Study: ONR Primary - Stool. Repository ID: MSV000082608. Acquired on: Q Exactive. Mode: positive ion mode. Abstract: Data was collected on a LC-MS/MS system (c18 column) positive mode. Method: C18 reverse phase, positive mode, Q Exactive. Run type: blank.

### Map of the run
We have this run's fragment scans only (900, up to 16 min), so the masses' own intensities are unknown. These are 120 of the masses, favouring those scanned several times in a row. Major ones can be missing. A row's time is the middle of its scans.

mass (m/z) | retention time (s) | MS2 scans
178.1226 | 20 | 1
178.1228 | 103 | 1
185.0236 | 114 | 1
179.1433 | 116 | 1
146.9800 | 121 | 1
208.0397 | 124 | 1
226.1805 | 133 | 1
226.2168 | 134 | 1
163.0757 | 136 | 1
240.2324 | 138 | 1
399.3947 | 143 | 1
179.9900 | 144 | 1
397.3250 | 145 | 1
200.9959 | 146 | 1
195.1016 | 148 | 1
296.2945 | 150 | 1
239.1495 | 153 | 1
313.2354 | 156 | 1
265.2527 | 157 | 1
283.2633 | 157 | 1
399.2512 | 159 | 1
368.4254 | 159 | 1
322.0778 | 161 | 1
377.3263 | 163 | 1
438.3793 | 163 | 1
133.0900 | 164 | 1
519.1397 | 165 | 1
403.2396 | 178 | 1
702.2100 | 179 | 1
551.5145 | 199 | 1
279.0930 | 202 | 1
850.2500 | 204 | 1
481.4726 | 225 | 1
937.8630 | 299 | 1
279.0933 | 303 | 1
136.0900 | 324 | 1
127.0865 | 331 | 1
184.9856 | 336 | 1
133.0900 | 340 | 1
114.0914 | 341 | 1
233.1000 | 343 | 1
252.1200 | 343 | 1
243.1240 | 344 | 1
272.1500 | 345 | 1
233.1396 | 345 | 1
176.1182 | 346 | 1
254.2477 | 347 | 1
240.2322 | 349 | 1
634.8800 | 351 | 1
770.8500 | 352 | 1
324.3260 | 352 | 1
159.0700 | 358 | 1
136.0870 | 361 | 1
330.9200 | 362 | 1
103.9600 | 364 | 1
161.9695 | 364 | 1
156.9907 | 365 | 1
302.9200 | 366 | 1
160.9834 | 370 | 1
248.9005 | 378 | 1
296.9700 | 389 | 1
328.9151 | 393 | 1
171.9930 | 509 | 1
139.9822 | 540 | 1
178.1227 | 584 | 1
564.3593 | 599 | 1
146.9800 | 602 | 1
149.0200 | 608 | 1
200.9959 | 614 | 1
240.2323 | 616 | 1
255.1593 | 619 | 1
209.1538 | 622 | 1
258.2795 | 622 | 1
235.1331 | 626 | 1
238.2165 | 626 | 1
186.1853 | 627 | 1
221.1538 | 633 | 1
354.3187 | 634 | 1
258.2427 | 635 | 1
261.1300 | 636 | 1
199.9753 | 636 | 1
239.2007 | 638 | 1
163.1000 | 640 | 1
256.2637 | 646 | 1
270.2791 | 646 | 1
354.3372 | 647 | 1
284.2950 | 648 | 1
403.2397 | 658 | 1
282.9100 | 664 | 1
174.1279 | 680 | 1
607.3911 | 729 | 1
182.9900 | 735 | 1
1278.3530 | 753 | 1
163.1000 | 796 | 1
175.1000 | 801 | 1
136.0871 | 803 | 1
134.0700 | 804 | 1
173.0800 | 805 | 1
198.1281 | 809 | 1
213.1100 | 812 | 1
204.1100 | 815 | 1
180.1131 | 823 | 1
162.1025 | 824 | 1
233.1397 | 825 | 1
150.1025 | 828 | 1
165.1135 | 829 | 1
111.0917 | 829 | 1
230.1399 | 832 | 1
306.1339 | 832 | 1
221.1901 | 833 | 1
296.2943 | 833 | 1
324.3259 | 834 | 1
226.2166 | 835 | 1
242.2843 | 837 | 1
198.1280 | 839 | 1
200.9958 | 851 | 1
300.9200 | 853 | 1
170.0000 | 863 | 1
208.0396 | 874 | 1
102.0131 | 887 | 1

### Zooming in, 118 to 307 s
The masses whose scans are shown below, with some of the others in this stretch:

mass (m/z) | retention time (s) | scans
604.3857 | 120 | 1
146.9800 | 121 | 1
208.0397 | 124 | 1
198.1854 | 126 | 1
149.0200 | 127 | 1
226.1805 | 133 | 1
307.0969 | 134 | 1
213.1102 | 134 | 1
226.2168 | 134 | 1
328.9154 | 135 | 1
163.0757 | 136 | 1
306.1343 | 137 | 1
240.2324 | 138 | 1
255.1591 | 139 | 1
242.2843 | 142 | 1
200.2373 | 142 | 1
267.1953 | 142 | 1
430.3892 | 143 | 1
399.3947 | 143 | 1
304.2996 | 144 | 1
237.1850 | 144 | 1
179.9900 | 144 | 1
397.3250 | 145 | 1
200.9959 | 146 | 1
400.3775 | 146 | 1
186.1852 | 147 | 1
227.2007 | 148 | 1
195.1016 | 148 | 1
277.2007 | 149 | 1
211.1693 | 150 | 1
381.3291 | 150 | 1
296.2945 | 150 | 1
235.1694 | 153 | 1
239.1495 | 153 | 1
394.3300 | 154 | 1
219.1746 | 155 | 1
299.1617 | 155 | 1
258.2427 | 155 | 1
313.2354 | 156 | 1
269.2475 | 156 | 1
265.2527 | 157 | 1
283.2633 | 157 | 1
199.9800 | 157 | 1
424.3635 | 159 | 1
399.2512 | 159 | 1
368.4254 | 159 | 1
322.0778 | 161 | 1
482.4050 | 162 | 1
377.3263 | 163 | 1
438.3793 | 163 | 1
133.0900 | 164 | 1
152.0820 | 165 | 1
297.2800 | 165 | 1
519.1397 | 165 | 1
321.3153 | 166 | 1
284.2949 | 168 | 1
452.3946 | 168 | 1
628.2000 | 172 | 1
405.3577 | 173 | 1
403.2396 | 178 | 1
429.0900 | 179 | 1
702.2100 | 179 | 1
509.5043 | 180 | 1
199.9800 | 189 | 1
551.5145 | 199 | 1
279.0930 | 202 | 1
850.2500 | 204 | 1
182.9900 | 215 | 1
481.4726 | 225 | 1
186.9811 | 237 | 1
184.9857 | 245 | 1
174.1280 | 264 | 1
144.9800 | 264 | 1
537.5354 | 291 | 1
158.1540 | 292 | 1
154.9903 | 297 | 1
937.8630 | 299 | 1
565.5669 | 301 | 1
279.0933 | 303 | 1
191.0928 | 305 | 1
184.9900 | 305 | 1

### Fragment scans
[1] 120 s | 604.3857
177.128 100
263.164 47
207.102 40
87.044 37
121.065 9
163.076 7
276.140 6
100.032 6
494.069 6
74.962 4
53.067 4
Likely Cc1cc(CCC(=O)OCCOCCOCCOC(=O)CCc2cc(C)c(O)c(C(C)(C)C)c2)cc(C(C)(C)C)c1O (C34H50O8, [M+NH4]+). Confidence 0.84.
Peak assignments: 276.140 C19H18NO+; 263.164 C16H23O3+; 207.102 C12H15O3+; 177.128 C12H17O+; 163.076 C10H11O2+; 121.065 C8H9O+; 87.044 C4H7O2+
Ranked candidates for C34H50O8 [M+NH4]+: Cc1cc(CCC(=O)OCCOCCOCCOC(=O)CCc2cc(C)c(O)c(C(C)(C)C)c2)cc(C(C)(C)C)c1O 84%; none of these 16%

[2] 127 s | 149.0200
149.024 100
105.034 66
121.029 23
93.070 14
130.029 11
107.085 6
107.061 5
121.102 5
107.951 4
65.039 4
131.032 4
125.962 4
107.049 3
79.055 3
Unassigned.

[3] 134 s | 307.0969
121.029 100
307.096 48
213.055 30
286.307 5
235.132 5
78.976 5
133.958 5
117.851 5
Ranked ion formulas (unconfirmed): C19H15O4+ 0.43.

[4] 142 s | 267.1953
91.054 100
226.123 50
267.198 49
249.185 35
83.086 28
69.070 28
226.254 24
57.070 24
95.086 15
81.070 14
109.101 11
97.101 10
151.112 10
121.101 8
The ion is C16H27O3+. Confidence 0.96.
Peak assignments: 267.198 C16H27O3+ precursor; 249.185 C16H25O2+ (H2O lost); 151.112 C10H15O+ (C6H12O2 lost); 121.101 C9H13+ (C7H14O3 lost); 109.101 C8H13+ (C8H14O3 lost); 97.101 C7H13+ (C9H14O3 lost); 95.086 C7H11+ (C9H16O3 lost); 91.054 C7H7+ (C9H20O3 lost); 83.086 C6H11+ (C10H16O3 lost); 81.070 C6H9+ (C10H18O3 lost); 69.070 C5H9+ (C11H18O3 lost); 57.070 C4H9+
Ranked candidates for C16H26O3 [M+H]+: 3-[(E)-dodec-1-enyl]oxolane-2,5-dione, CCCCCCCCCCC=CC1CC(=O)OC1=O 9%; 3,4-Dimethyl-5-propyl-2-furanheptanoic acid, CCCc1oc(CCCCCCC(=O)O)c(C)c1C 4%; CCCCCCCCCCC(=O)OCc1ccco1 (in silico) 4%; none of these 83%

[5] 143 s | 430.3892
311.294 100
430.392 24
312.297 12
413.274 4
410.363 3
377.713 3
Ranked ion formulas (unconfirmed): C25H52NO4+ 0.63.

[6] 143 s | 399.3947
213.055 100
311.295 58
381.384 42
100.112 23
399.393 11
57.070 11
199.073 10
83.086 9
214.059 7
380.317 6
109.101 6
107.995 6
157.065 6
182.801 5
C24H51N2O2+; most likely C24H50N2O2 as [M+H]+. No structure assigned. Confidence 0.83. Likely class: Fatty Acyls. This scan alone may not settle the call.
Peak assignments: 399.393 C24H51N2O2+ precursor; 381.384 C24H49N2O+ (H2O lost); 311.295 C20H39O2+ (C4H12N2 lost); 109.101 C8H13+; 100.112 C6H14N+; 83.086 C6H11+; 57.070 C4H9+

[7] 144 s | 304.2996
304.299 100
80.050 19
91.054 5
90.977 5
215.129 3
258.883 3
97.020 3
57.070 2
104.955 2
[M]+ of C21H38N; probably Benzododecinium, CCCCCCCCCCCC[N+](C)(C)Cc1ccccc1 or a near isomer. This scan alone may not settle the call. Confidence 0.89.
Peak assignments: 304.299 C21H38N+ precursor; 91.054 C7H7+; 80.050 C5H6N+; 57.070 C4H9+

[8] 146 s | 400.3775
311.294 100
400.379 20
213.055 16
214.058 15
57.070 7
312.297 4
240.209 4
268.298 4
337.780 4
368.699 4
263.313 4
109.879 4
Tentative composition C24H50NO3+. Confidence 0.74.
Peak assignments: 400.379 C24H50NO3+ precursor; 311.294 C20H39O2+ (C4H11NO lost); 57.070 C4H9+

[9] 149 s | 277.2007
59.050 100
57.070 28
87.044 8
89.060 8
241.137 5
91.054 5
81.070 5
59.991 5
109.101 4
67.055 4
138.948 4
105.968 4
C14H29O5+; most likely C14H28O5 as [M+H]+. No structure assigned. Confidence 0.95.
Peak assignments: 109.101 C8H13+; 91.054 C7H7+; 89.060 C4H9O2+ (C10H20O3 lost); 87.044 C4H7O2+ (C10H22O3 lost); 81.070 C6H9+; 67.055 C5H7+; 59.050 C3H7O+; 57.070 C4H9+

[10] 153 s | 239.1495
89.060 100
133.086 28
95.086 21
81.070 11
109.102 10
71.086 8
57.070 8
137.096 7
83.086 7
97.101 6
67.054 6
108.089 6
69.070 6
The ion is C10H23O6+. Confidence 0.98.
Peak assignments: 137.096 C9H13O+; 133.086 C6H13O3+ (C4H10O3 lost); 109.102 C8H13+; 97.101 C7H13+; 95.086 C7H11+; 89.060 C4H9O2+ (C6H14O4 lost); 83.086 C6H11+; 81.070 C6H9+; 71.086 C5H11+ (C5H12O6 lost); 69.070 C5H9+; 67.054 C5H7+; 57.070 C4H9+ (C6H14O6 lost)

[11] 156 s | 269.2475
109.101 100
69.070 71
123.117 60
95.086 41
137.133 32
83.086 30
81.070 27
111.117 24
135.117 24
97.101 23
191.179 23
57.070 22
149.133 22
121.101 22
C17H33O2+; most likely C17H32O2 as [M+H]+. No structure assigned. Confidence 0.86.
Peak assignments: 191.179 C14H23+; 137.133 C10H17+ (C7H16O2 lost); 135.117 C10H15+; 123.117 C9H15+ (C8H18O2 lost); 121.101 C9H13+; 111.117 C8H15+ (C9H18O2 lost); 109.101 C8H13+ (C9H20O2 lost); 97.101 C7H13+ (C10H20O2 lost); 95.086 C7H11+ (C10H22O2 lost); 83.086 C6H11+ (C11H22O2 lost); 81.070 C6H9+ (C11H24O2 lost); 69.070 C5H9+; 57.070 C4H9+
Ranked candidates for C17H32O2 [M+H]+: CC(O)CC1C(C)(O)CCC2C(C)(C)CCCC21C 16%; none of these 84%

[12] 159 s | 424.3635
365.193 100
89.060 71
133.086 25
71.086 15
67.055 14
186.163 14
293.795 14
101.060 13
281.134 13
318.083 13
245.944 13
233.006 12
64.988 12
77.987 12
The ion is C22H50NO6+. This scan alone may not settle the call.

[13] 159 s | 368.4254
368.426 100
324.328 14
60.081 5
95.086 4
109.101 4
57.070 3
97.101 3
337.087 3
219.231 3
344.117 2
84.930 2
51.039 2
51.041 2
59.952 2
No confident match or formula.

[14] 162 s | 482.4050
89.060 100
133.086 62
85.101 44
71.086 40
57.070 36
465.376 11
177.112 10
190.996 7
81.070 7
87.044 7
C25H56NO7+; most likely C25H52O7 as [M+NH4]+. No structure assigned. Confidence 0.97.
Peak assignments: 87.044 C4H7O2+; 85.101 C6H13+; 81.070 C6H9+; 71.086 C5H11+; 57.070 C4H9+

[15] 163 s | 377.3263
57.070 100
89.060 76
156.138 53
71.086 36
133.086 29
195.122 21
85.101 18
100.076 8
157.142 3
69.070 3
C21H45O5+; most likely C21H44O5 as [M+H]+. No structure assigned. Confidence 0.98.
Peak assignments: 195.122 C8H19O5+ (C13H26 lost); 85.101 C6H13+; 71.086 C5H11+; 57.070 C4H9+
Ranked candidates for C21H44O5 [M+H]+: 2-[2-[2-(2-tridecoxyethoxy)ethoxy]ethoxy]ethanol, CCCCCCCCCCCCCOCCOCCOCCOCCO 48%; none of these 52%

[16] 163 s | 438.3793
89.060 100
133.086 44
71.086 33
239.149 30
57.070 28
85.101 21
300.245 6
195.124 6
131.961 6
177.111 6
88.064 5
C23H52NO6+; most likely C23H48O6 as [M+NH4]+. No structure assigned. Confidence 0.97.
Peak assignments: 239.149 C10H23O6+ (C13H29N lost); 85.101 C6H13+; 71.086 C5H11+; 57.070 C4H9+

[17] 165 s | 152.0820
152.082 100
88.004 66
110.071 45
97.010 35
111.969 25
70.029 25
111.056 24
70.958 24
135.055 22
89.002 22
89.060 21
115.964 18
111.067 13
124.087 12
Tentative composition C7H10N3O+.

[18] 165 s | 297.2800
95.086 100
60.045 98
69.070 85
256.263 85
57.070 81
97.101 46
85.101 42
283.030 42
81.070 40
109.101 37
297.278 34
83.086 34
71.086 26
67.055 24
The ion is C19H37O2+. Confidence 1.00.
Peak assignments: 297.278 C19H37O2+ precursor; 109.101 C8H13+ (C11H24O2 lost); 97.101 C7H13+; 95.086 C7H11+; 85.101 C6H13+; 83.086 C6H11+; 81.070 C6H9+; 71.086 C5H11+; 69.070 C5H9+; 67.055 C5H7+; 57.070 C4H9+

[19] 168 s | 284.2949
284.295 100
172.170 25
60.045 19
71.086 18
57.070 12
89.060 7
C18H38NO+; most likely C18H37NO as [M+H]+. No structure assigned. Confidence 0.89.
Peak assignments: 284.295 C18H38NO+ precursor; 172.170 C10H22NO+ (C8H16 lost); 71.086 C5H11+; 60.045 C2H6NO+; 57.070 C4H9+

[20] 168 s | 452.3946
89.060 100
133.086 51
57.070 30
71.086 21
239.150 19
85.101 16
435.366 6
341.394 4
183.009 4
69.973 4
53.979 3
[M+NH4]+ of C24H50O6; a weak lead is CCCCCCCCCCCCCCOCCOCCOCCOCCOCCO or something close to it. Confidence 0.54.
Peak assignments: 239.150 C10H23O6+; 85.101 C6H13+; 71.086 C5H11+; 57.070 C4H9+

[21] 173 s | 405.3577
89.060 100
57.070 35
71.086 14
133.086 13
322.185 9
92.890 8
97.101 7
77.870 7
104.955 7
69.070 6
[M+H]+ of C23H48O5; a weak lead is 2-[2-[2-(2-pentadecoxyethoxy)ethoxy]ethoxy]ethanol, CCCCCCCCCCCCCCCOCCOCCOCCOCCO or something close to it. Confidence 0.65.
Peak assignments: 97.101 C7H13+; 71.086 C5H11+; 69.070 C5H9+; 57.070 C4H9+

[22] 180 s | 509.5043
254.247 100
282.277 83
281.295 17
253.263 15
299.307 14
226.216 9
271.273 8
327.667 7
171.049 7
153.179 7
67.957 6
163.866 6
[M+H]+ of C32H64N2O2; a weak lead is N-[2-(tetradecanoylamino)ethyl]hexadecanamide, CCCCCCCCCCCCCCCC(=O)NCCNC(=O)CCCCCCCCCCCCC or something close to it. Confidence 0.51.
Peak assignments: 299.307 C18H39N2O+; 281.295 C18H37N2+; 271.273 C16H35N2O+; 254.247 C16H32NO+; 253.263 C16H33N2+; 226.216 C14H28NO+
Ranked candidates for C32H64N2O2 [M+H]+: N-[2-(tetradecanoylamino)ethyl]hexadecanamide, CCCCCCCCCCCCCCCC(=O)NCCNC(=O)CCCCCCCCCCCCC 30%; none of these 70%

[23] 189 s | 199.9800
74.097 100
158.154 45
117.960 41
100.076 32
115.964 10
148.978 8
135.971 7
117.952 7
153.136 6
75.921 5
Unknown.

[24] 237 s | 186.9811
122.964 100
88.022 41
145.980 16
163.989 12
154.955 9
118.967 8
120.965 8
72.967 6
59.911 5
Reads as inorganic or metal-containing ion. Confidence 0.80.

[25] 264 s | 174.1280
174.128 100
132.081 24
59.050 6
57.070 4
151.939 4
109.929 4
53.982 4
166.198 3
C12H16N+; most likely C12H15N as [M+H]+. No structure assigned. Confidence 0.88.
Peak assignments: 174.128 C12H16N+ precursor; 132.081 C9H10N+ (C3H6 lost); 57.070 C4H9+ (C8H7N lost)

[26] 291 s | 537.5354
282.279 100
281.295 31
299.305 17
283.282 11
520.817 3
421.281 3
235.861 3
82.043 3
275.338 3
[M+H]+ of C34H68N2O2; a weak lead is N-[2-(hexadecanoylamino)ethyl]hexadecanamide, CCCCCCCCCCCCCCCC(=O)NCCNC(=O)CCCCCCCCCCCCCCC or something close to it. Confidence 0.51.
Peak assignments: 299.305 C18H39N2O+; 282.279 C18H36NO+; 281.295 C18H37N2+
Ranked candidates for C34H68N2O2 [M+H]+: N-[2-(hexadecanoylamino)ethyl]hexadecanamide, CCCCCCCCCCCCCCCC(=O)NCCNC(=O)CCCCCCCCCCCCCCC 45%; none of these 55%

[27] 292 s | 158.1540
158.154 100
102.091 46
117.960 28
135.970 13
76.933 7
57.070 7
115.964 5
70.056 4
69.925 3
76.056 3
C9H20NO+; most likely C9H19NO as [M+H]+. No structure assigned.

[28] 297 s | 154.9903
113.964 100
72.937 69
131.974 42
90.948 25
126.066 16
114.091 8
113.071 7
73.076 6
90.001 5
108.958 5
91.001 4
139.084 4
Reads as inorganic or metal-containing ion. Confidence 0.80.

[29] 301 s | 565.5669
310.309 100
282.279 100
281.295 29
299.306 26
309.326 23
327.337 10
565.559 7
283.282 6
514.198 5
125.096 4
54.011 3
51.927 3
The ion is C36H73N2O2+. Confidence 1.00.
Peak assignments: 327.337 C20H43N2O+; 309.326 C20H41N2+; 299.306 C18H39N2O+; 282.279 C18H36NO+; 281.295 C18H37N2+; 125.096 C8H13O+

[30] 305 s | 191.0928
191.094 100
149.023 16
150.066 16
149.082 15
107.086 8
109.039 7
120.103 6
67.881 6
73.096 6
The ion is C9H11N4O+. Confidence 0.97.
Peak assignments: 191.094 C9H11N4O+ precursor; 150.066 C7H8N3O+ (C2H3N lost); 149.082 C7H9N4+ (C2H2O lost); 109.039 C5H5N2O+ (C4H6N2 lost)

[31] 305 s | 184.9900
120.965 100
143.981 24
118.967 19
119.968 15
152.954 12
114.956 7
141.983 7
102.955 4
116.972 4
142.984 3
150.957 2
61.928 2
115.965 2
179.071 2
Reads as inorganic or metal-containing ion. Confidence 0.80.

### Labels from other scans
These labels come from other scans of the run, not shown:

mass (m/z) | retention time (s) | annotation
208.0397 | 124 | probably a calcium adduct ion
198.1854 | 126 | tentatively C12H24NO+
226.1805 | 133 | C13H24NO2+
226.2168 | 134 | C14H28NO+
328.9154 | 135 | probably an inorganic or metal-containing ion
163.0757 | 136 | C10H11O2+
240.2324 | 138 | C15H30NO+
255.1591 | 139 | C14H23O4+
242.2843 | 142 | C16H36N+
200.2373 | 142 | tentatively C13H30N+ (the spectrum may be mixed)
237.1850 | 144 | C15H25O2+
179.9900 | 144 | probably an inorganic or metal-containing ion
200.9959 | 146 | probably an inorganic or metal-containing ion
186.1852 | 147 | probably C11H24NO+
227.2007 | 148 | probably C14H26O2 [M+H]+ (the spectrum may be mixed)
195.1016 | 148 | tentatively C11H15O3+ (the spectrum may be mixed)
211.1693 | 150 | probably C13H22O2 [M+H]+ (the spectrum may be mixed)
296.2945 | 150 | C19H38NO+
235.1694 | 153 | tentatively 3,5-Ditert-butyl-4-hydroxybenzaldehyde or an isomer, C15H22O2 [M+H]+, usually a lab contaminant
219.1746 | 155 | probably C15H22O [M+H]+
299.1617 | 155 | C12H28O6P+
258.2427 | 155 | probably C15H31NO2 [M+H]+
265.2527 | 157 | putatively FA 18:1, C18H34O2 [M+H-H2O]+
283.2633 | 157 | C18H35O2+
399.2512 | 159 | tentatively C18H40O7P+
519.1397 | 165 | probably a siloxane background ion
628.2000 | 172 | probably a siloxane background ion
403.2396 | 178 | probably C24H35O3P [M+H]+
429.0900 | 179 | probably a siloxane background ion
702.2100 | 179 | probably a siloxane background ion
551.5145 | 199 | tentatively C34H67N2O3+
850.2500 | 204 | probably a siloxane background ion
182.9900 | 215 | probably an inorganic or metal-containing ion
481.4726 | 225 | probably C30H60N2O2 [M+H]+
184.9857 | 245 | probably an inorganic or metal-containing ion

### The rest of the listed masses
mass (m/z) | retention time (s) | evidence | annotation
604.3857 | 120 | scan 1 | likely Cc1cc(CCC(=O)OCCOCCOCCOC(=O)CCc2cc(C)c(O)c(C(C)(C)C)c2)cc(C(C)(C)C)c1O, C34H50O8 [M+NH4]+, usually a lab contaminant
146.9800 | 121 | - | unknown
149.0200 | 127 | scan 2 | unknown
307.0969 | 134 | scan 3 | unknown
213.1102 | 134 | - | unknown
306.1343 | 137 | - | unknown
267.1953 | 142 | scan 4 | C16H27O3+
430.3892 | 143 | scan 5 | unknown
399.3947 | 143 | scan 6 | probably C24H50N2O2 [M+H]+
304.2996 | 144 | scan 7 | likely Benzododecinium or an isomer, C21H38N [M]+, usually a lab contaminant
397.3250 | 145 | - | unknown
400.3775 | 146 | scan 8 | tentatively C24H50NO3+
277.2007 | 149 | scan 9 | probably C14H28O5 [M+H]+
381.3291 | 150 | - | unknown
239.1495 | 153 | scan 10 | C10H23O6+
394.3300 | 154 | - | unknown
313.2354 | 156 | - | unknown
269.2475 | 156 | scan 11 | probably C17H32O2 [M+H]+
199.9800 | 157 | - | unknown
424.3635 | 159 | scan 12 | probably C22H50NO6+
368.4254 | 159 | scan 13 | unknown
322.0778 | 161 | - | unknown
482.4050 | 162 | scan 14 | probably C25H52O7 [M+NH4]+
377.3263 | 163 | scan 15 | probably C21H44O5 [M+H]+
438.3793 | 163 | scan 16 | probably C23H48O6 [M+NH4]+
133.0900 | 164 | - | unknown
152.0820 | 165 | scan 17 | tentatively C7H10N3O+
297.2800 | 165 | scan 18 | C19H37O2+
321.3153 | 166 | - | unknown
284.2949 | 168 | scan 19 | probably C18H37NO [M+H]+
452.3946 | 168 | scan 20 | tentatively CCCCCCCCCCCCCCOCCOCCOCCOCCOCCO or an isomer, C24H50O6 [M+NH4]+, usually a lab contaminant
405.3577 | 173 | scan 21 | tentatively 2-[2-[2-(2-pentadecoxyethoxy)ethoxy]ethoxy]ethanol or an isomer, C23H48O5 [M+H]+, usually a lab contaminant
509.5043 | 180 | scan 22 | tentatively N-[2-(tetradecanoylamino)ethyl]hexadecanamide or an isomer, C32H64N2O2 [M+H]+, usually a lab contaminant
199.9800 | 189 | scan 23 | unknown
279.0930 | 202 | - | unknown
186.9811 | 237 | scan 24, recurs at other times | probably an inorganic or metal-containing ion (perhaps background, or a peak's tail)
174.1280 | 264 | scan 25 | probably C12H15N [M+H]+
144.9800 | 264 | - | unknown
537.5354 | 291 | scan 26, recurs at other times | tentatively N-[2-(hexadecanoylamino)ethyl]hexadecanamide or an isomer, C34H68N2O2 [M+H]+, usually a lab contaminant (perhaps background, or a peak's tail)
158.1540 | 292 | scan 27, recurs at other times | probably C9H19NO [M+H]+ (perhaps background, or a peak's tail)
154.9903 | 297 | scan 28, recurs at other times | probably an inorganic or metal-containing ion (perhaps background, or a peak's tail)
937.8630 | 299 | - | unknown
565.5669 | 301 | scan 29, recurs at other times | C36H73N2O2+ (perhaps background, or a peak's tail)
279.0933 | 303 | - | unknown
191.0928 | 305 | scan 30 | C9H11N4O+
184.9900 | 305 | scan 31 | probably an inorganic or metal-containing ion